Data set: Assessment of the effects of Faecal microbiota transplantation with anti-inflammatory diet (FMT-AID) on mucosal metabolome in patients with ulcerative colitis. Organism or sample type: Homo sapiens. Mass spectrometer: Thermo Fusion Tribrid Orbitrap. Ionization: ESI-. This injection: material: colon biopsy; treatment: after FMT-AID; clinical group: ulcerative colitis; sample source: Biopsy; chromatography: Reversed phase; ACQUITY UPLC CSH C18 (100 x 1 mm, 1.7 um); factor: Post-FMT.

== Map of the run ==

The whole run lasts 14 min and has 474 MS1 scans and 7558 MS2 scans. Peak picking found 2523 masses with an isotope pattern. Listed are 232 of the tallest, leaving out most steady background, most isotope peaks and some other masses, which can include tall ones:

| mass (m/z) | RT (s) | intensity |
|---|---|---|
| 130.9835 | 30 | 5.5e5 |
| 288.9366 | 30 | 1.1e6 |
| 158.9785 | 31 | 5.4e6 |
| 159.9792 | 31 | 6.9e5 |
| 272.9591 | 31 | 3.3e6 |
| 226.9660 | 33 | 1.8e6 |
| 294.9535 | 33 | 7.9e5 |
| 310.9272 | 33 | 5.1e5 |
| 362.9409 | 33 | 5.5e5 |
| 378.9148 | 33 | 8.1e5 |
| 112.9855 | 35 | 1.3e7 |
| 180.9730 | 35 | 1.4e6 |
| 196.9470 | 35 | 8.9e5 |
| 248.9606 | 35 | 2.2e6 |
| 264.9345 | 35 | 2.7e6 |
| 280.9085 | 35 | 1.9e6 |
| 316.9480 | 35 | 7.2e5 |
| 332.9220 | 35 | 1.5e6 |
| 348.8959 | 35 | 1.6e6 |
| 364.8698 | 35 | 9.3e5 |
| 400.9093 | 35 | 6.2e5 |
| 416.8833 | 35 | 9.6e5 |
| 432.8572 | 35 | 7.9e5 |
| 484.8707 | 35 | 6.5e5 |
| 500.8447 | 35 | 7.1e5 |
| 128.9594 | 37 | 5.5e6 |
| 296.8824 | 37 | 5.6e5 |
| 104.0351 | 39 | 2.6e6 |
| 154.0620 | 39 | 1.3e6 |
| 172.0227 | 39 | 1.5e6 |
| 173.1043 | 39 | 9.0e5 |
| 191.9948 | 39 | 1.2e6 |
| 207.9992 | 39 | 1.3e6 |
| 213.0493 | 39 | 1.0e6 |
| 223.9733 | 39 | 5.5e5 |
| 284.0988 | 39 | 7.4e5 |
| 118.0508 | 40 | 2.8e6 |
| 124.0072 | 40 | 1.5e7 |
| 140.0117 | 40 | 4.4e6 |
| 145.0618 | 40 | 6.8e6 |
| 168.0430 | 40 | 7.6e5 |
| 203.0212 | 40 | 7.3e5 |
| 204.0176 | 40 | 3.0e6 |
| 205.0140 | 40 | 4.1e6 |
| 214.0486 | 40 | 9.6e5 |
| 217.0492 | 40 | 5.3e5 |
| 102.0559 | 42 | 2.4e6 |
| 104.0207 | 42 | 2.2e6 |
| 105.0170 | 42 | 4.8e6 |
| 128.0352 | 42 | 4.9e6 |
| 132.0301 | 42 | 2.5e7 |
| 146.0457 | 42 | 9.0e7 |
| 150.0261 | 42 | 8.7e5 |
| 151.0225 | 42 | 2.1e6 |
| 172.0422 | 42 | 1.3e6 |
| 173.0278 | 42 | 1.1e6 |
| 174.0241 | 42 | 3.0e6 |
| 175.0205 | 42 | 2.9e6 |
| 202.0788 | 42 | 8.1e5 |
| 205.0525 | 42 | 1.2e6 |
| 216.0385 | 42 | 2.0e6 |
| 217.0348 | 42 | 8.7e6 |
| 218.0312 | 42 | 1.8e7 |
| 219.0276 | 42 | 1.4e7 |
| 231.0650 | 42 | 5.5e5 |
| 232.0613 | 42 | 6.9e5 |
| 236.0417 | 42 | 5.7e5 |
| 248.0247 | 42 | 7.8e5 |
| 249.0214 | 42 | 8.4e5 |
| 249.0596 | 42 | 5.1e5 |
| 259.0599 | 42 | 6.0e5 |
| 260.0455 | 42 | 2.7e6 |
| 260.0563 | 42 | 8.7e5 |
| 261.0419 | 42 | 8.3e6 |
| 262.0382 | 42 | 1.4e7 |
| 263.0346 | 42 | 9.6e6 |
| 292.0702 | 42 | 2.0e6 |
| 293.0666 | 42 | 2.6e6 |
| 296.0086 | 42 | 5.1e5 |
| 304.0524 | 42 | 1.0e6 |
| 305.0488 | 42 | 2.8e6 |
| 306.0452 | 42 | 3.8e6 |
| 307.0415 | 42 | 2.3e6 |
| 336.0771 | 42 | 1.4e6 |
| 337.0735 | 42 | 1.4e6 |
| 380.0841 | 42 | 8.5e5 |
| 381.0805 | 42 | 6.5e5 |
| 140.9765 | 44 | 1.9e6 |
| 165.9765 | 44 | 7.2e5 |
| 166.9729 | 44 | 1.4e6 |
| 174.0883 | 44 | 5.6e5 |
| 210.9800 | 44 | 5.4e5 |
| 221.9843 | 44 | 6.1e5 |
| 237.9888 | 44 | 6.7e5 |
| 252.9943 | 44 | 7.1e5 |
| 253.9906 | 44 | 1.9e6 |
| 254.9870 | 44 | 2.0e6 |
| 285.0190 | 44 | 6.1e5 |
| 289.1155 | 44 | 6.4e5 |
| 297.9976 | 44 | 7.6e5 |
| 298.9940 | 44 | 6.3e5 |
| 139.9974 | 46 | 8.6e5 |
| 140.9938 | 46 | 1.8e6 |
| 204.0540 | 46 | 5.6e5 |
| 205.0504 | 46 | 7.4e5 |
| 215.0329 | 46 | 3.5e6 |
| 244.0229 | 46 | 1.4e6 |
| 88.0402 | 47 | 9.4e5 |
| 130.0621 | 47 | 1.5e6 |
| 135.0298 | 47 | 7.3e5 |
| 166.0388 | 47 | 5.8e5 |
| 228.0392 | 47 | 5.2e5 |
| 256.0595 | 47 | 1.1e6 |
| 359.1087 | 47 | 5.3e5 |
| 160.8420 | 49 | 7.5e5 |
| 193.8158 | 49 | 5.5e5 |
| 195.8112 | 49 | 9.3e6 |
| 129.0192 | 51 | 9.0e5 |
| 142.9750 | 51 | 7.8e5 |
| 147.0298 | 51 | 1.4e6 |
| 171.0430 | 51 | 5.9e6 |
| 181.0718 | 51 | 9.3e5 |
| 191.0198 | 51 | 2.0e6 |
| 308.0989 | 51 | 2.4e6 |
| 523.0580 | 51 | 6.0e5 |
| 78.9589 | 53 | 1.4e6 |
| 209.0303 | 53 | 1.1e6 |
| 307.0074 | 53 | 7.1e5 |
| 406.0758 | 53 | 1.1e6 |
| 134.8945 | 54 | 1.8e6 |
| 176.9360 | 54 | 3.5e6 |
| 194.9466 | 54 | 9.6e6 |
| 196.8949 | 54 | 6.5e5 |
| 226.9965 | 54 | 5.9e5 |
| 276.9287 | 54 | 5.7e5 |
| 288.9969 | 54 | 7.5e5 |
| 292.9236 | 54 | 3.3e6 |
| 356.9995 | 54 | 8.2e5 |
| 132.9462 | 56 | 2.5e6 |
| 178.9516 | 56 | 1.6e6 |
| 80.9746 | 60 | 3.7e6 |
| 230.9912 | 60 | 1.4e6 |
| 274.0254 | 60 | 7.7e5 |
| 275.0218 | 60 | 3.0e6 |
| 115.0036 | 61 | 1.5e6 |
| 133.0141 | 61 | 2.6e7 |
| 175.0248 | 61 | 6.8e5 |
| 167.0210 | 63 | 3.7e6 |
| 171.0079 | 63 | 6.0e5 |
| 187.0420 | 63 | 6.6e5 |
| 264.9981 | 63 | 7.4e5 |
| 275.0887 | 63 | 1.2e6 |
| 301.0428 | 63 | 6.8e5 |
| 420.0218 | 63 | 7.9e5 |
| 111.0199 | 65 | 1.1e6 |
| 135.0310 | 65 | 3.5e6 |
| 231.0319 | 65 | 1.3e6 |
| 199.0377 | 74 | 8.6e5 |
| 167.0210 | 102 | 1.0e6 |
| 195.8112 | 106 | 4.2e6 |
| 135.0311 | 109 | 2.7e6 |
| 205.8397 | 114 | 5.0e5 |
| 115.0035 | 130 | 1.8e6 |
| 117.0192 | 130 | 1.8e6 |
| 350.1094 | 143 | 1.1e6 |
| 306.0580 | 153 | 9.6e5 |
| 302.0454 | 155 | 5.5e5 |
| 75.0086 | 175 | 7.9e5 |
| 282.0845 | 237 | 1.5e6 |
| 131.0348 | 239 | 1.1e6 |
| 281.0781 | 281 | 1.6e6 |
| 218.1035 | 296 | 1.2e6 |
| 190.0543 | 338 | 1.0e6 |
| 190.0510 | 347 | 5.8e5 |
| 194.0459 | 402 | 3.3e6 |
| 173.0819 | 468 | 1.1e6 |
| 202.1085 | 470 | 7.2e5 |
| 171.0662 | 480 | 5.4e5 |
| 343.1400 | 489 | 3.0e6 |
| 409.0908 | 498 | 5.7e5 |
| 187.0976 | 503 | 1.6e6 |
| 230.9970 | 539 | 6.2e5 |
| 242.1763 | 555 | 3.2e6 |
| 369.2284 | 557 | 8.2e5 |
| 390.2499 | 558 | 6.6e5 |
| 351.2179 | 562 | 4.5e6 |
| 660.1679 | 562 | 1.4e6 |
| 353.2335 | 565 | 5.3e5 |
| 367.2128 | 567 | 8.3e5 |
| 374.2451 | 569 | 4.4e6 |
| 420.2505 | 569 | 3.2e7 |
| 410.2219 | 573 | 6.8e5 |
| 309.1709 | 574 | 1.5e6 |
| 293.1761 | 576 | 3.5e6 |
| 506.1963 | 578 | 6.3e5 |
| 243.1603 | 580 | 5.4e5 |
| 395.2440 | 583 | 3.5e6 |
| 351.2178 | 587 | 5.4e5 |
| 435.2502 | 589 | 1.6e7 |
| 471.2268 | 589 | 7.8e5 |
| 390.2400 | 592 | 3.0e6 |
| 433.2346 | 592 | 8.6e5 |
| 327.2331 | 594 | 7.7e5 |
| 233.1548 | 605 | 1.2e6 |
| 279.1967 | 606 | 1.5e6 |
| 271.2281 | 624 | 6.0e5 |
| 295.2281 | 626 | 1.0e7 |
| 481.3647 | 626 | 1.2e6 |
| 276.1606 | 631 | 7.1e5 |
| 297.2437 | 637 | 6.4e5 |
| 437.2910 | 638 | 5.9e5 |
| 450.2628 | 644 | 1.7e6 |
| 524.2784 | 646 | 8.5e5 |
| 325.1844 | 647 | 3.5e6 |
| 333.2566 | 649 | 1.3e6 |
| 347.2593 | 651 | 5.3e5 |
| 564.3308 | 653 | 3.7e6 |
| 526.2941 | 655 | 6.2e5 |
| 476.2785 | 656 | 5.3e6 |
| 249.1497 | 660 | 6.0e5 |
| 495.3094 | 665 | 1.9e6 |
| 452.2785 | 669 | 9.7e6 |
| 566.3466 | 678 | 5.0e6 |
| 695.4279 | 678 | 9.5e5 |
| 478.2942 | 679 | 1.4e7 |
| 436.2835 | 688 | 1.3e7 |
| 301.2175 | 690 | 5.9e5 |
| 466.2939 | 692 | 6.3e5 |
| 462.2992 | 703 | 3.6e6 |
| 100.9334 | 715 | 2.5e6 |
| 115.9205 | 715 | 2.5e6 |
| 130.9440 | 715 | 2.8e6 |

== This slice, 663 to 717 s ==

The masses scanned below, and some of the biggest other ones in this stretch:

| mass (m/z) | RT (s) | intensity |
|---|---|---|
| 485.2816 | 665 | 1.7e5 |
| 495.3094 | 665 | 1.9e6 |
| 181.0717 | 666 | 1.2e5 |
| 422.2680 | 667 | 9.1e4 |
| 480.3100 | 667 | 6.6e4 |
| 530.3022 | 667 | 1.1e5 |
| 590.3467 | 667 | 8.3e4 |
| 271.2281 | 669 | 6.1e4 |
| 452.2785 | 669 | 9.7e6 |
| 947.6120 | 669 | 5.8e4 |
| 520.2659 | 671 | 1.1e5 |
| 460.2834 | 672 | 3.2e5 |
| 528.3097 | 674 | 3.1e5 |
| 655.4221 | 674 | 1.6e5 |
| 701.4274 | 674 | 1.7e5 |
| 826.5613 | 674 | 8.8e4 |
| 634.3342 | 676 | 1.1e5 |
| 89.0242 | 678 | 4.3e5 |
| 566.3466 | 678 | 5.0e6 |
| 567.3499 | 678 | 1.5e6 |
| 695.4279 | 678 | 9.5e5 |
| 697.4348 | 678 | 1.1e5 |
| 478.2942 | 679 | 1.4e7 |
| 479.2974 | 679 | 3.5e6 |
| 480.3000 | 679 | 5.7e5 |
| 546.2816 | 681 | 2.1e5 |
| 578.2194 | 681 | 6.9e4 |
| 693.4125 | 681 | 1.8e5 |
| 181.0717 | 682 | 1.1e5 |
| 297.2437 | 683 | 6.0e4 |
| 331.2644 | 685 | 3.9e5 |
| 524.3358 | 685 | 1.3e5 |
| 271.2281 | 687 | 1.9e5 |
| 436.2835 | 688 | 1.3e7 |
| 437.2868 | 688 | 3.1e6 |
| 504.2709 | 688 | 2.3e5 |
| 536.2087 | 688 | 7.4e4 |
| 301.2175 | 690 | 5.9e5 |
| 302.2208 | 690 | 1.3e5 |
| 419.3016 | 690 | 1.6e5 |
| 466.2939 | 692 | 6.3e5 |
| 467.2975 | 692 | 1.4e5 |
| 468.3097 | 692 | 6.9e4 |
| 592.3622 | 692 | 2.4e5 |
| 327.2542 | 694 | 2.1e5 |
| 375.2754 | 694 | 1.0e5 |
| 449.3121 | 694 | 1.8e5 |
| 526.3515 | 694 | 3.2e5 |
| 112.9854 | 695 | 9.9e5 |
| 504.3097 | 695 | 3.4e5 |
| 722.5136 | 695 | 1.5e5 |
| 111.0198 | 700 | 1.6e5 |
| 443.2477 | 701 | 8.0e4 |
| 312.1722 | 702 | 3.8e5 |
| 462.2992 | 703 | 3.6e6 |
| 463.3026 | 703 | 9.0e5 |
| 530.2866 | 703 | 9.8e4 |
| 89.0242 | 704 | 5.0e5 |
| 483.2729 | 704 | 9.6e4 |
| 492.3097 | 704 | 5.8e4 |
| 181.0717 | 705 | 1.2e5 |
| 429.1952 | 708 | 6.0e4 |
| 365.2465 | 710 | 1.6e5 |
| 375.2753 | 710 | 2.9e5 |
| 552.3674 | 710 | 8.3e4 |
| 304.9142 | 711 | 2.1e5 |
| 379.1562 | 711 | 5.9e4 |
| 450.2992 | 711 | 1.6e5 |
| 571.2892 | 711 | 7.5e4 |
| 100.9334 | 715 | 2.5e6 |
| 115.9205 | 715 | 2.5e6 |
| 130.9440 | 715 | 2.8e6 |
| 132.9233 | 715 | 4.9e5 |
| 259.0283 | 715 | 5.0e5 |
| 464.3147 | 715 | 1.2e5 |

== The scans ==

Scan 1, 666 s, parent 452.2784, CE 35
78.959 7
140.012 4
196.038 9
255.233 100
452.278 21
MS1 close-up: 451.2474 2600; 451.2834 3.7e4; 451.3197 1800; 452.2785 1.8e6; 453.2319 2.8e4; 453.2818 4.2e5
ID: [M-H]- of LPE 16:0, C21H44NO7P (rule-based lipid annotation).
Peak formulas, by exact mass:
m/z 452.278 C21H43NO7P- (precursor)
m/z 255.233 C16H31O2-
m/z 196.038 C5H11NO5P-
m/z 78.959 O3P-

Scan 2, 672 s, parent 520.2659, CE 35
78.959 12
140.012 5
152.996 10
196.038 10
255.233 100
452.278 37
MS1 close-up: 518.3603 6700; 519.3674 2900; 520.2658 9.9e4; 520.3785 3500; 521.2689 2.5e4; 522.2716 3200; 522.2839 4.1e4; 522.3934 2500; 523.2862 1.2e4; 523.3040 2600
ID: Elutes with scan 1, and the two masses fit one molecule, C21H44NO7P, as [M-H]- there and [M-H+HCOONa]- here. Probably LPE 16:0, C21H44NO7P, as [M-H+HCOONa]-. This ion alone may not settle the call. (p = 0.72).
Peak formulas, by exact mass:
m/z 452.278 C21H43NO7P- loss of CHNaO2
m/z 255.233 C16H31O2-
m/z 78.959 O3P-

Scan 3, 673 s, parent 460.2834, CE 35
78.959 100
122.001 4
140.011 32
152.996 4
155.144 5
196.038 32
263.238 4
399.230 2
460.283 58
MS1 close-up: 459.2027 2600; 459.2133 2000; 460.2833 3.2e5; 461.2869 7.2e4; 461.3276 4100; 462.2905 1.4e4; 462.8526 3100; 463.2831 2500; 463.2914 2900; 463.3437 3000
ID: A weak lead: LPE O-18:3, C23H44NO6P, [M-H]-. (p = 0.61).
Peak formulas, by exact mass:
m/z 460.283 C23H43NO6P- (precursor)
m/z 196.038 C5H11NO5P-
m/z 155.144 C10H19O-
m/z 152.996 C3H6O5P-
m/z 140.011 C2H7NO4P-
m/z 78.959 O3P-

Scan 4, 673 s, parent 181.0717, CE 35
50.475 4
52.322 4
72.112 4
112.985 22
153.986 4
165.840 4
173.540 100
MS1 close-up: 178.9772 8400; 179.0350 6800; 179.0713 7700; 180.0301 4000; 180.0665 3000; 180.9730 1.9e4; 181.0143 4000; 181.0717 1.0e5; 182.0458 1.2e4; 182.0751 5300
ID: Best ion formula, uncertain: C6H13O6-. Much of the strong signal is not assigned to this ion.

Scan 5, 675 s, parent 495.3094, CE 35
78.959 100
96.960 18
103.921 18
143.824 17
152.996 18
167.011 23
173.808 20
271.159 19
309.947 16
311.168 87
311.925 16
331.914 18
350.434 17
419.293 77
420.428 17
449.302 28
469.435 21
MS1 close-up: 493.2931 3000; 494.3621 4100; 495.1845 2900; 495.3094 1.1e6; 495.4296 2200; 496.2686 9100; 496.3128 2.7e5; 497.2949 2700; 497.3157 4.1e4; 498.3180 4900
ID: Best ion formula, uncertain: C24H48O8P-. Much of the strong signal is not assigned to this ion.

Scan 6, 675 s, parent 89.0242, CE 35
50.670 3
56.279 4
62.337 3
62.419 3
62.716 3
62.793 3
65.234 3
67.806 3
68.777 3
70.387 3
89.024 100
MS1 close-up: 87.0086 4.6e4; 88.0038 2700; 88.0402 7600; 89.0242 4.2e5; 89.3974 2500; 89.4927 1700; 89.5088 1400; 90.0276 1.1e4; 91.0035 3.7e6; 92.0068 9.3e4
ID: Ion formula C3H5O3-; adduct and structure open. A better scan would help confirm this.

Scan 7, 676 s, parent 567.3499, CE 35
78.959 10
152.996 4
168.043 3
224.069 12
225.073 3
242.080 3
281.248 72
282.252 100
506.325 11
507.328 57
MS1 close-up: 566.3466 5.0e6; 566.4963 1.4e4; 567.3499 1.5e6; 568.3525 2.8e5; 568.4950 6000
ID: Ion formula C27H53NO9P-; adduct and structure open. The selected precursor is its M+1 isotope peak.

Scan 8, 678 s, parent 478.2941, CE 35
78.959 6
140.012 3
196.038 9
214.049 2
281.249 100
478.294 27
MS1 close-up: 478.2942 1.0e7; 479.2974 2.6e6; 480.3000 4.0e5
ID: LPE 18:1, C23H46NO7P, [M-H]-; lysophosphatidylethanolamine by its class-specific fragments.
Peak formulas, by exact mass:
m/z 478.294 C23H45NO7P- (precursor)
m/z 281.249 C18H33O2-
m/z 196.038 C5H11NO5P-
m/z 78.959 O3P-

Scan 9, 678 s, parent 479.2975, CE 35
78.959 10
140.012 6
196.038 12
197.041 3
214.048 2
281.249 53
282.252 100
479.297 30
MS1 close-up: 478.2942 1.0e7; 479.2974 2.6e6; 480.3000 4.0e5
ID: Ion formula C23H45NO7P-; adduct and structure open. The selected precursor is its M+1 isotope peak.

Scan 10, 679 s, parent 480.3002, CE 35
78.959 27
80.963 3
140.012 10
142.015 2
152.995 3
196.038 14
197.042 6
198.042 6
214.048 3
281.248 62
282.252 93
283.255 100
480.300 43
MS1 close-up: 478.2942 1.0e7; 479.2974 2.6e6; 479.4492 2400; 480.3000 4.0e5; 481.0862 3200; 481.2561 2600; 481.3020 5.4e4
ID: Probably LPE 18:1, C23H46NO7P, as [M-H]-. The selected precursor is its M+2 isotope peak. (p = 0.81)

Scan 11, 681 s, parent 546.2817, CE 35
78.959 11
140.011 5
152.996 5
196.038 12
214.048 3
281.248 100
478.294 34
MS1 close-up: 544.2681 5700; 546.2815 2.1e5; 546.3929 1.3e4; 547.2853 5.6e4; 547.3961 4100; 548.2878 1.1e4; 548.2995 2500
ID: Appears at about the same time as scan 8, and together they fit one molecule, C23H46NO7P, as [M-H]- there and [M-H+HCOONa]- here. A weak lead: LPE 18:1, C23H46NO7P, [M-H+HCOONa]-. This ion alone may not settle the call. (p = 0.52).
Peak formulas, by exact mass:
m/z 478.294 C23H45NO7P- loss of CHNaO2
m/z 281.248 C18H33O2-
m/z 78.959 O3P-

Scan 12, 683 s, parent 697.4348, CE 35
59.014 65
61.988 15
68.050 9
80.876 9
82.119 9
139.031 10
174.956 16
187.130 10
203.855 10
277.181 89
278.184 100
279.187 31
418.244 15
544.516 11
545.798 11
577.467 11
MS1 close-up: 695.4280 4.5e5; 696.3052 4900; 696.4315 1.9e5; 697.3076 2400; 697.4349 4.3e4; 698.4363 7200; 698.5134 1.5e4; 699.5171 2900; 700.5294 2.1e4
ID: Best ion formula, uncertain: C40H59N2O8-. The selected precursor is its M+2 isotope peak. (p = 0.71)

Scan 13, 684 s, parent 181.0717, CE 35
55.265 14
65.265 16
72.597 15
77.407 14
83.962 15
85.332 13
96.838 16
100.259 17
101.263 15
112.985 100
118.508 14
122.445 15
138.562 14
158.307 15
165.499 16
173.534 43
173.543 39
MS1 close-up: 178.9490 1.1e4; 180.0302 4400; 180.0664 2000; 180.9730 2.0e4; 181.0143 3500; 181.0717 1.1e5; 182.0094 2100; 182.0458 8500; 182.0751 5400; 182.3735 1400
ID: Best ion formula, uncertain: C6H13O6-. A better scan would help confirm this. Much of the strong signal is not assigned to this ion.

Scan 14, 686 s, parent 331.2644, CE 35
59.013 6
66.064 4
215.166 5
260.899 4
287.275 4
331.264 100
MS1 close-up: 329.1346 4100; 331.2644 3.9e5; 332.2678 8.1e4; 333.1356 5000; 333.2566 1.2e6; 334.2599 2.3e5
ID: Likely formula C22H36O2 ([M-H]-, ion C22H35O2-).

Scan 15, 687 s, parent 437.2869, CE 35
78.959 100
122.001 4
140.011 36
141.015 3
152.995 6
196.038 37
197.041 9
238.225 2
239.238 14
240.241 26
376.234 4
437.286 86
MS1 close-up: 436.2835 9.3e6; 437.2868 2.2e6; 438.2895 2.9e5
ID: Ion formula C21H43NO6P-; adduct and structure open. The selected precursor is its M+1 isotope peak. (p = 0.98)

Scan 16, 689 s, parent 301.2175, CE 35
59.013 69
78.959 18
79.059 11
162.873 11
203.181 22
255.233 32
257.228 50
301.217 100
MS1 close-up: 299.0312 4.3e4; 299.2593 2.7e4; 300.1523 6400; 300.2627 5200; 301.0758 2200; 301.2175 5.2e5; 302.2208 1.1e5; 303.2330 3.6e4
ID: Probably FA 20:5, C20H30O2, as [M-H]-. (p = 0.86).
Peak formulas, by exact mass:
m/z 301.217 C20H29O2- (precursor)
m/z 257.228 C19H29- loss of CO2
m/z 203.181 C15H23- loss of C5H6O2
m/z 59.013 C2H3O2-

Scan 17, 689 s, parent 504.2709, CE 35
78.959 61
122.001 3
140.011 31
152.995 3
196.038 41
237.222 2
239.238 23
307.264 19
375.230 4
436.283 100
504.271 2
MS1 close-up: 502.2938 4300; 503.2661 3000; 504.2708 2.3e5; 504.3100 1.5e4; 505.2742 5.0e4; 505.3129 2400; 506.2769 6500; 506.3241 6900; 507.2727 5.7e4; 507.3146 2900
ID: Probably LPE O-16:1, C21H44NO6P, as [M-H+HCOONa]-. This ion alone may not settle the call. (p = 0.87).
Peak formulas, by exact mass:
m/z 504.271 C22H44NNaO8P- (precursor)
m/z 436.283 C21H43NO6P- loss of CHNaO2
m/z 307.264 C20H35O2-
m/z 239.238 C16H31O-
m/z 78.959 O3P-

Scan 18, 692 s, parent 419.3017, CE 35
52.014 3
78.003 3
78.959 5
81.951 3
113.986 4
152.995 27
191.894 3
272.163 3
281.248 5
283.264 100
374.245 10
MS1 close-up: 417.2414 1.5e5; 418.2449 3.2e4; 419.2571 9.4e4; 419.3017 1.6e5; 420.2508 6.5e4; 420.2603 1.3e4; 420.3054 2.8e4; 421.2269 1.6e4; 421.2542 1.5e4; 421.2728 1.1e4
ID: Best ion formula, uncertain: C22H43O7-. (p = 0.74).
Peak formulas, by exact mass:
m/z 283.264 C18H35O2-
m/z 281.248 C18H33O2-

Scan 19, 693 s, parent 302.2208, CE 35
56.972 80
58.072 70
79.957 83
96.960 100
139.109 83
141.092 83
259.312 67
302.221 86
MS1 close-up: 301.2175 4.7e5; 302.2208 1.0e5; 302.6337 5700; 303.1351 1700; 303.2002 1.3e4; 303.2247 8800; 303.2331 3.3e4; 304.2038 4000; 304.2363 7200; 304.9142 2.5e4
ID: Ion formula C20H29O2-; adduct and structure open. The selected precursor is its M+1 isotope peak.

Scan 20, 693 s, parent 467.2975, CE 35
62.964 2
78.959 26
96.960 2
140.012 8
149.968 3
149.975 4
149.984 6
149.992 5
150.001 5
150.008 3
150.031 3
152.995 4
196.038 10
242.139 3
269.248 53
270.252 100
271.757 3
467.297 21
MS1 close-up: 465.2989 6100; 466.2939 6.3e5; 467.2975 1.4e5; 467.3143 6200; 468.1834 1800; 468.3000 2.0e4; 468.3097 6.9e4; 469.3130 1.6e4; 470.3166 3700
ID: Ion formula C22H45NO7P-; adduct and structure open. The selected precursor is its M+1 isotope peak.

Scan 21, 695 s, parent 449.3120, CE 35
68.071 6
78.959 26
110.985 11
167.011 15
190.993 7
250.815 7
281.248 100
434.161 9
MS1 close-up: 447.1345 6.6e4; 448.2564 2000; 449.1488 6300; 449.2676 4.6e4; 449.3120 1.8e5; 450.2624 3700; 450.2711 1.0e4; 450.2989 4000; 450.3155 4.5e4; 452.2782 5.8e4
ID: Best ion formula, uncertain: C23H45O8-. This ion alone may not settle the call. (p = 0.71).
Peak formulas, by exact mass:
m/z 281.248 C18H33O2-

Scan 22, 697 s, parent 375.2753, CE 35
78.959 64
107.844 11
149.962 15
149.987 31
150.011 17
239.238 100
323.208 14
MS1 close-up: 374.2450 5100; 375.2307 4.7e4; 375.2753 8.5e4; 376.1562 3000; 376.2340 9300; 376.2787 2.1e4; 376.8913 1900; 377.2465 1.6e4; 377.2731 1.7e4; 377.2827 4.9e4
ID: Ion formula C20H39O6-; adduct and structure open. A better scan would help confirm this.

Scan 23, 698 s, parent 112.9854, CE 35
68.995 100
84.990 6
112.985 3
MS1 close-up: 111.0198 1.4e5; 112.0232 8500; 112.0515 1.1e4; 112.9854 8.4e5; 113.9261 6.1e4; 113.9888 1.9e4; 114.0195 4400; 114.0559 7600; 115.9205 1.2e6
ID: [M-H]- of C2HF3O2, probably Trifluoroacetic acid, O=C(O)C(F)(F)F. (p = 0.81). Likely class: Carboxylic acids and derivatives.
Peak formulas, by exact mass:
m/z 112.985 C2F3O2- (precursor)
m/z 84.990 CF3O- loss of CO
m/z 68.995 CF3- loss of CO2
Candidates for C2HF3O2 [M-H]-, with the chance of each:
0.81 Trifluoroacetic acid, O=C(O)C(F)(F)F
0.19 something else

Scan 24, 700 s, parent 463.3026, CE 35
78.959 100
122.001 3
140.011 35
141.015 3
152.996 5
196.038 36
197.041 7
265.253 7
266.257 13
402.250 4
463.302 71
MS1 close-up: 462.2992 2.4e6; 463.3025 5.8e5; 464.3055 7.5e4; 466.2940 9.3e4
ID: Probably LPE O-18:2, C23H46NO6P, as [M-H]-. The selected precursor is its M+1 isotope peak. (p = 0.88)

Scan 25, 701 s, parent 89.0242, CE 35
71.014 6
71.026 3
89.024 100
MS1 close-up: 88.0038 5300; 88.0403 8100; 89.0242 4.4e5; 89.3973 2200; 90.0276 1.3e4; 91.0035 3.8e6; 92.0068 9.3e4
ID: Tentatively Lactic acid, CC(O)C(=O)O (C3H6O3, [M-H]-). A better scan would help confirm this. (p = 0.67).
Peak formulas, by exact mass:
m/z 89.024 C3H5O3- (precursor)
m/z 71.014 C3H3O2- loss of H2O
Candidates for C3H6O3 [M-H]-, with the chance of each:
0.67 Lactic acid, CC(O)C(=O)O
0.07 Dihydroxyacetone, O=C(CO)CO
0.26 something else

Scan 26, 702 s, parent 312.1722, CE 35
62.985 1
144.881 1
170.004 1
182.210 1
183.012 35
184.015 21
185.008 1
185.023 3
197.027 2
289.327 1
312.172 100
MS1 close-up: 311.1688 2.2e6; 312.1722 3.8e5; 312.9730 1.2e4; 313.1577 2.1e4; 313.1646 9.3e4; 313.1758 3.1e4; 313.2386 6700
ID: Likely formula C17H28O3S ([M-H]-, ion C17H27O3S-). (p = 0.93) Likely class: Benzene and substituted derivatives. The selected precursor is its M+1 isotope peak.

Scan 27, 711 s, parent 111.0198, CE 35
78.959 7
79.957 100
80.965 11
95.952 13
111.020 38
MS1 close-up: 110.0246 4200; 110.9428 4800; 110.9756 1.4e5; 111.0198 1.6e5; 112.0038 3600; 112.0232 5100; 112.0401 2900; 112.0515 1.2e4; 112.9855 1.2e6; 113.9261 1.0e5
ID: Likely inorganic or metal-containing ion. (p = 0.80)

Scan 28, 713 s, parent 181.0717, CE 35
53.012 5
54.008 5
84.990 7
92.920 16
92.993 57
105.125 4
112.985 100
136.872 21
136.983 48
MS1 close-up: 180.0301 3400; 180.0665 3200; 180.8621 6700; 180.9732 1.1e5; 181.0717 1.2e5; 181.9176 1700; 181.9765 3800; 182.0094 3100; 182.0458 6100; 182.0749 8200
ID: Best ion formula, uncertain: C6H13O6-. Much of the strong signal is not assigned to this ion. The spectrum may be mixed.

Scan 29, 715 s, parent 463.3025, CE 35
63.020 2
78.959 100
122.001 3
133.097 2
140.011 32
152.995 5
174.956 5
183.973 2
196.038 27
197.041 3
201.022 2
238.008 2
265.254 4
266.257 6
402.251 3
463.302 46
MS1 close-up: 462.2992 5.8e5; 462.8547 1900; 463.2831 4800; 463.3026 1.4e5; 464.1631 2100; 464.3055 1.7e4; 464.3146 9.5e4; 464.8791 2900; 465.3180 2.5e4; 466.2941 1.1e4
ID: Probably LPE O-18:2, C23H46NO6P, as [M-H]-. The selected precursor is its M+1 isotope peak. (p = 0.73)

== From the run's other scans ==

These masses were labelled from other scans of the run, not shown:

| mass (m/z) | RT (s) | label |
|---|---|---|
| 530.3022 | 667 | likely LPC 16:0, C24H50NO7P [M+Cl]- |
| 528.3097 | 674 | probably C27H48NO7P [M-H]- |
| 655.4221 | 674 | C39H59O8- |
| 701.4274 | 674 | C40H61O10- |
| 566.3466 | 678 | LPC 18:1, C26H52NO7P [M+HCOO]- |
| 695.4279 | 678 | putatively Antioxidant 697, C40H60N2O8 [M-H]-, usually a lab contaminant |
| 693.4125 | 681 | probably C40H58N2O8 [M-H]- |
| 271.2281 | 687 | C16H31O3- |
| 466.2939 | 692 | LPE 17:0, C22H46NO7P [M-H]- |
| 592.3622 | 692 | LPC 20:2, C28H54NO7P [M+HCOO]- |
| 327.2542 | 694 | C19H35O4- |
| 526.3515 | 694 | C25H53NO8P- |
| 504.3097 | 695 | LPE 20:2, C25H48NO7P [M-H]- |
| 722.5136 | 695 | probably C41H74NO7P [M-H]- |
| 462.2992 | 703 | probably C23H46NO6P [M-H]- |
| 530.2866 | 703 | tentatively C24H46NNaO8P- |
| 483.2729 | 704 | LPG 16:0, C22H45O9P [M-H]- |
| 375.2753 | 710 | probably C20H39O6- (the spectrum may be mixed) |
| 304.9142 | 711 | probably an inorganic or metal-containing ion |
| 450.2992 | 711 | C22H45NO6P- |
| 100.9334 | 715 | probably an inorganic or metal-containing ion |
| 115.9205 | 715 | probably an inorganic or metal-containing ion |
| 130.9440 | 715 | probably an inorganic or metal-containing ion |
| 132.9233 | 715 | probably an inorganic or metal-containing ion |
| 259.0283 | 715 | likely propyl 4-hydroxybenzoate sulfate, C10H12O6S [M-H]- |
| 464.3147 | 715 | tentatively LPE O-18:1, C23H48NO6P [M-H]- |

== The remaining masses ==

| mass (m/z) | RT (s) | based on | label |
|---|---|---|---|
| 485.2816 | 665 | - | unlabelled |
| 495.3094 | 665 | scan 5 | tentatively C24H48O8P- (the spectrum may be mixed) |
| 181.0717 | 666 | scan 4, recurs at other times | tentatively C6H13O6- (the spectrum may be mixed) (perhaps background, or a peak's tail) |
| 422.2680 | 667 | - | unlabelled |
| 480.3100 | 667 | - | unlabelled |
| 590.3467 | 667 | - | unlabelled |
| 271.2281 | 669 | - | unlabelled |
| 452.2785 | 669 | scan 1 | LPE 16:0, C21H44NO7P [M-H]- |
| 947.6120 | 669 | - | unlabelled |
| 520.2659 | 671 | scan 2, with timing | probably [M-H+HCOONa]- of the molecule that gives 452.2785 (LPE 16:0) |
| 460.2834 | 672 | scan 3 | tentatively LPE O-18:3, C23H44NO6P [M-H]- |
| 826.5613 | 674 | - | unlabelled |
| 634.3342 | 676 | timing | probably [M+HCOO+HCOONa]- of the molecule that gives 566.3466 (LPC 18:1) |
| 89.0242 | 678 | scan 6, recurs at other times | probably C3H5O3- (perhaps background, or a peak's tail) |
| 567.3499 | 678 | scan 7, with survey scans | probably an isotope peak of 566.3466 |
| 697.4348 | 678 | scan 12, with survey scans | probably an isotope peak of 695.4279 |
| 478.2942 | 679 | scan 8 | LPE 18:1, C23H46NO7P [M-H]- |
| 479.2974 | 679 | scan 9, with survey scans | probably an isotope peak of 478.2942 |
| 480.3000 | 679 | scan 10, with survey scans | probably an isotope peak of 478.2942 |
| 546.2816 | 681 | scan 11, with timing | probably [M-H+HCOONa]- of the molecule that gives 478.2942 (LPE 18:1) |
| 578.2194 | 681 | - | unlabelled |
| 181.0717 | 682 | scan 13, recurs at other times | tentatively C6H13O6- (the spectrum may be mixed) (perhaps background, or a peak's tail) |
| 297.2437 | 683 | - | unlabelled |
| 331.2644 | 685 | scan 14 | probably C22H36O2 [M-H]- |
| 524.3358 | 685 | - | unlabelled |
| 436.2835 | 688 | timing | probably [M-H]- of the molecule that gives 504.2709 (likely LPE O-16:1) |
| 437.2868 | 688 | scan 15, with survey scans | probably an isotope peak of 436.2835 |
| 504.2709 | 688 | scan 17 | likely LPE O-16:1, C21H44NO6P [M-H+HCOONa]- |
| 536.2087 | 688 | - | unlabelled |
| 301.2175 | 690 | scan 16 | likely FA 20:5, C20H30O2 [M-H]- |
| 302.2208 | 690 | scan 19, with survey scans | probably an isotope peak of 301.2175 |
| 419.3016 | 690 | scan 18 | tentatively C22H43O7- |
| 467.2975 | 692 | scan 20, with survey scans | probably an isotope peak of 466.2939 |
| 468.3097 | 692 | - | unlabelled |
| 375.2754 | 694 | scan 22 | probably C20H39O6- |
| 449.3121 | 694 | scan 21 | tentatively C23H45O8- |
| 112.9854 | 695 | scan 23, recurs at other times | likely Trifluoroacetic acid, C2HF3O2 [M-H]-, usually a lab contaminant (perhaps background, or a peak's tail) |
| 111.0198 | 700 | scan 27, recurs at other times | probably an inorganic or metal-containing ion (perhaps background, or a peak's tail) |
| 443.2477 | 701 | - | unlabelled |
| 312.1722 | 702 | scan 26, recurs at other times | perhaps an isotope peak of C17H27O3S- (perhaps background, or a peak's tail) |
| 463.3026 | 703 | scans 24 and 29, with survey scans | probably an isotope peak of 462.2992 |
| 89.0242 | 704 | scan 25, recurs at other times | tentatively Lactic acid, C3H6O3 [M-H]- (perhaps background, or a peak's tail) |
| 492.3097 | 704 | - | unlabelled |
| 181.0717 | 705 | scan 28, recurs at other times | tentatively C6H13O6- (the spectrum may be mixed) (perhaps background, or a peak's tail) |
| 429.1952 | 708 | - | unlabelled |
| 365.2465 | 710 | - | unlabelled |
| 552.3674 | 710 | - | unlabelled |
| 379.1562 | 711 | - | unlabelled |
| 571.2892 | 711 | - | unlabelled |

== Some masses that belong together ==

- At 669 s, 2 masses probably come from one molecule, LPE 16:0 (C21H44NO7P): 452.2785 [M-H]- and 520.2659 [M-H+HCOONa]-.
- At 678 s, 2 masses probably come from one molecule, LPC 18:1 (C26H52NO7P): 566.3466 [M+HCOO]- and 634.3342 [M+HCOO+HCOONa]-.
- At 679 s, 2 masses probably come from one molecule, LPE 18:1 (C23H46NO7P): 478.2942 [M-H]- and 546.2816 [M-H+HCOONa]-.
- At 688 s, 2 masses probably come from one molecule, likely LPE O-16:1 (C21H44NO6P): 504.2709 [M-H+HCOONa]- and 436.2835 [M-H]-.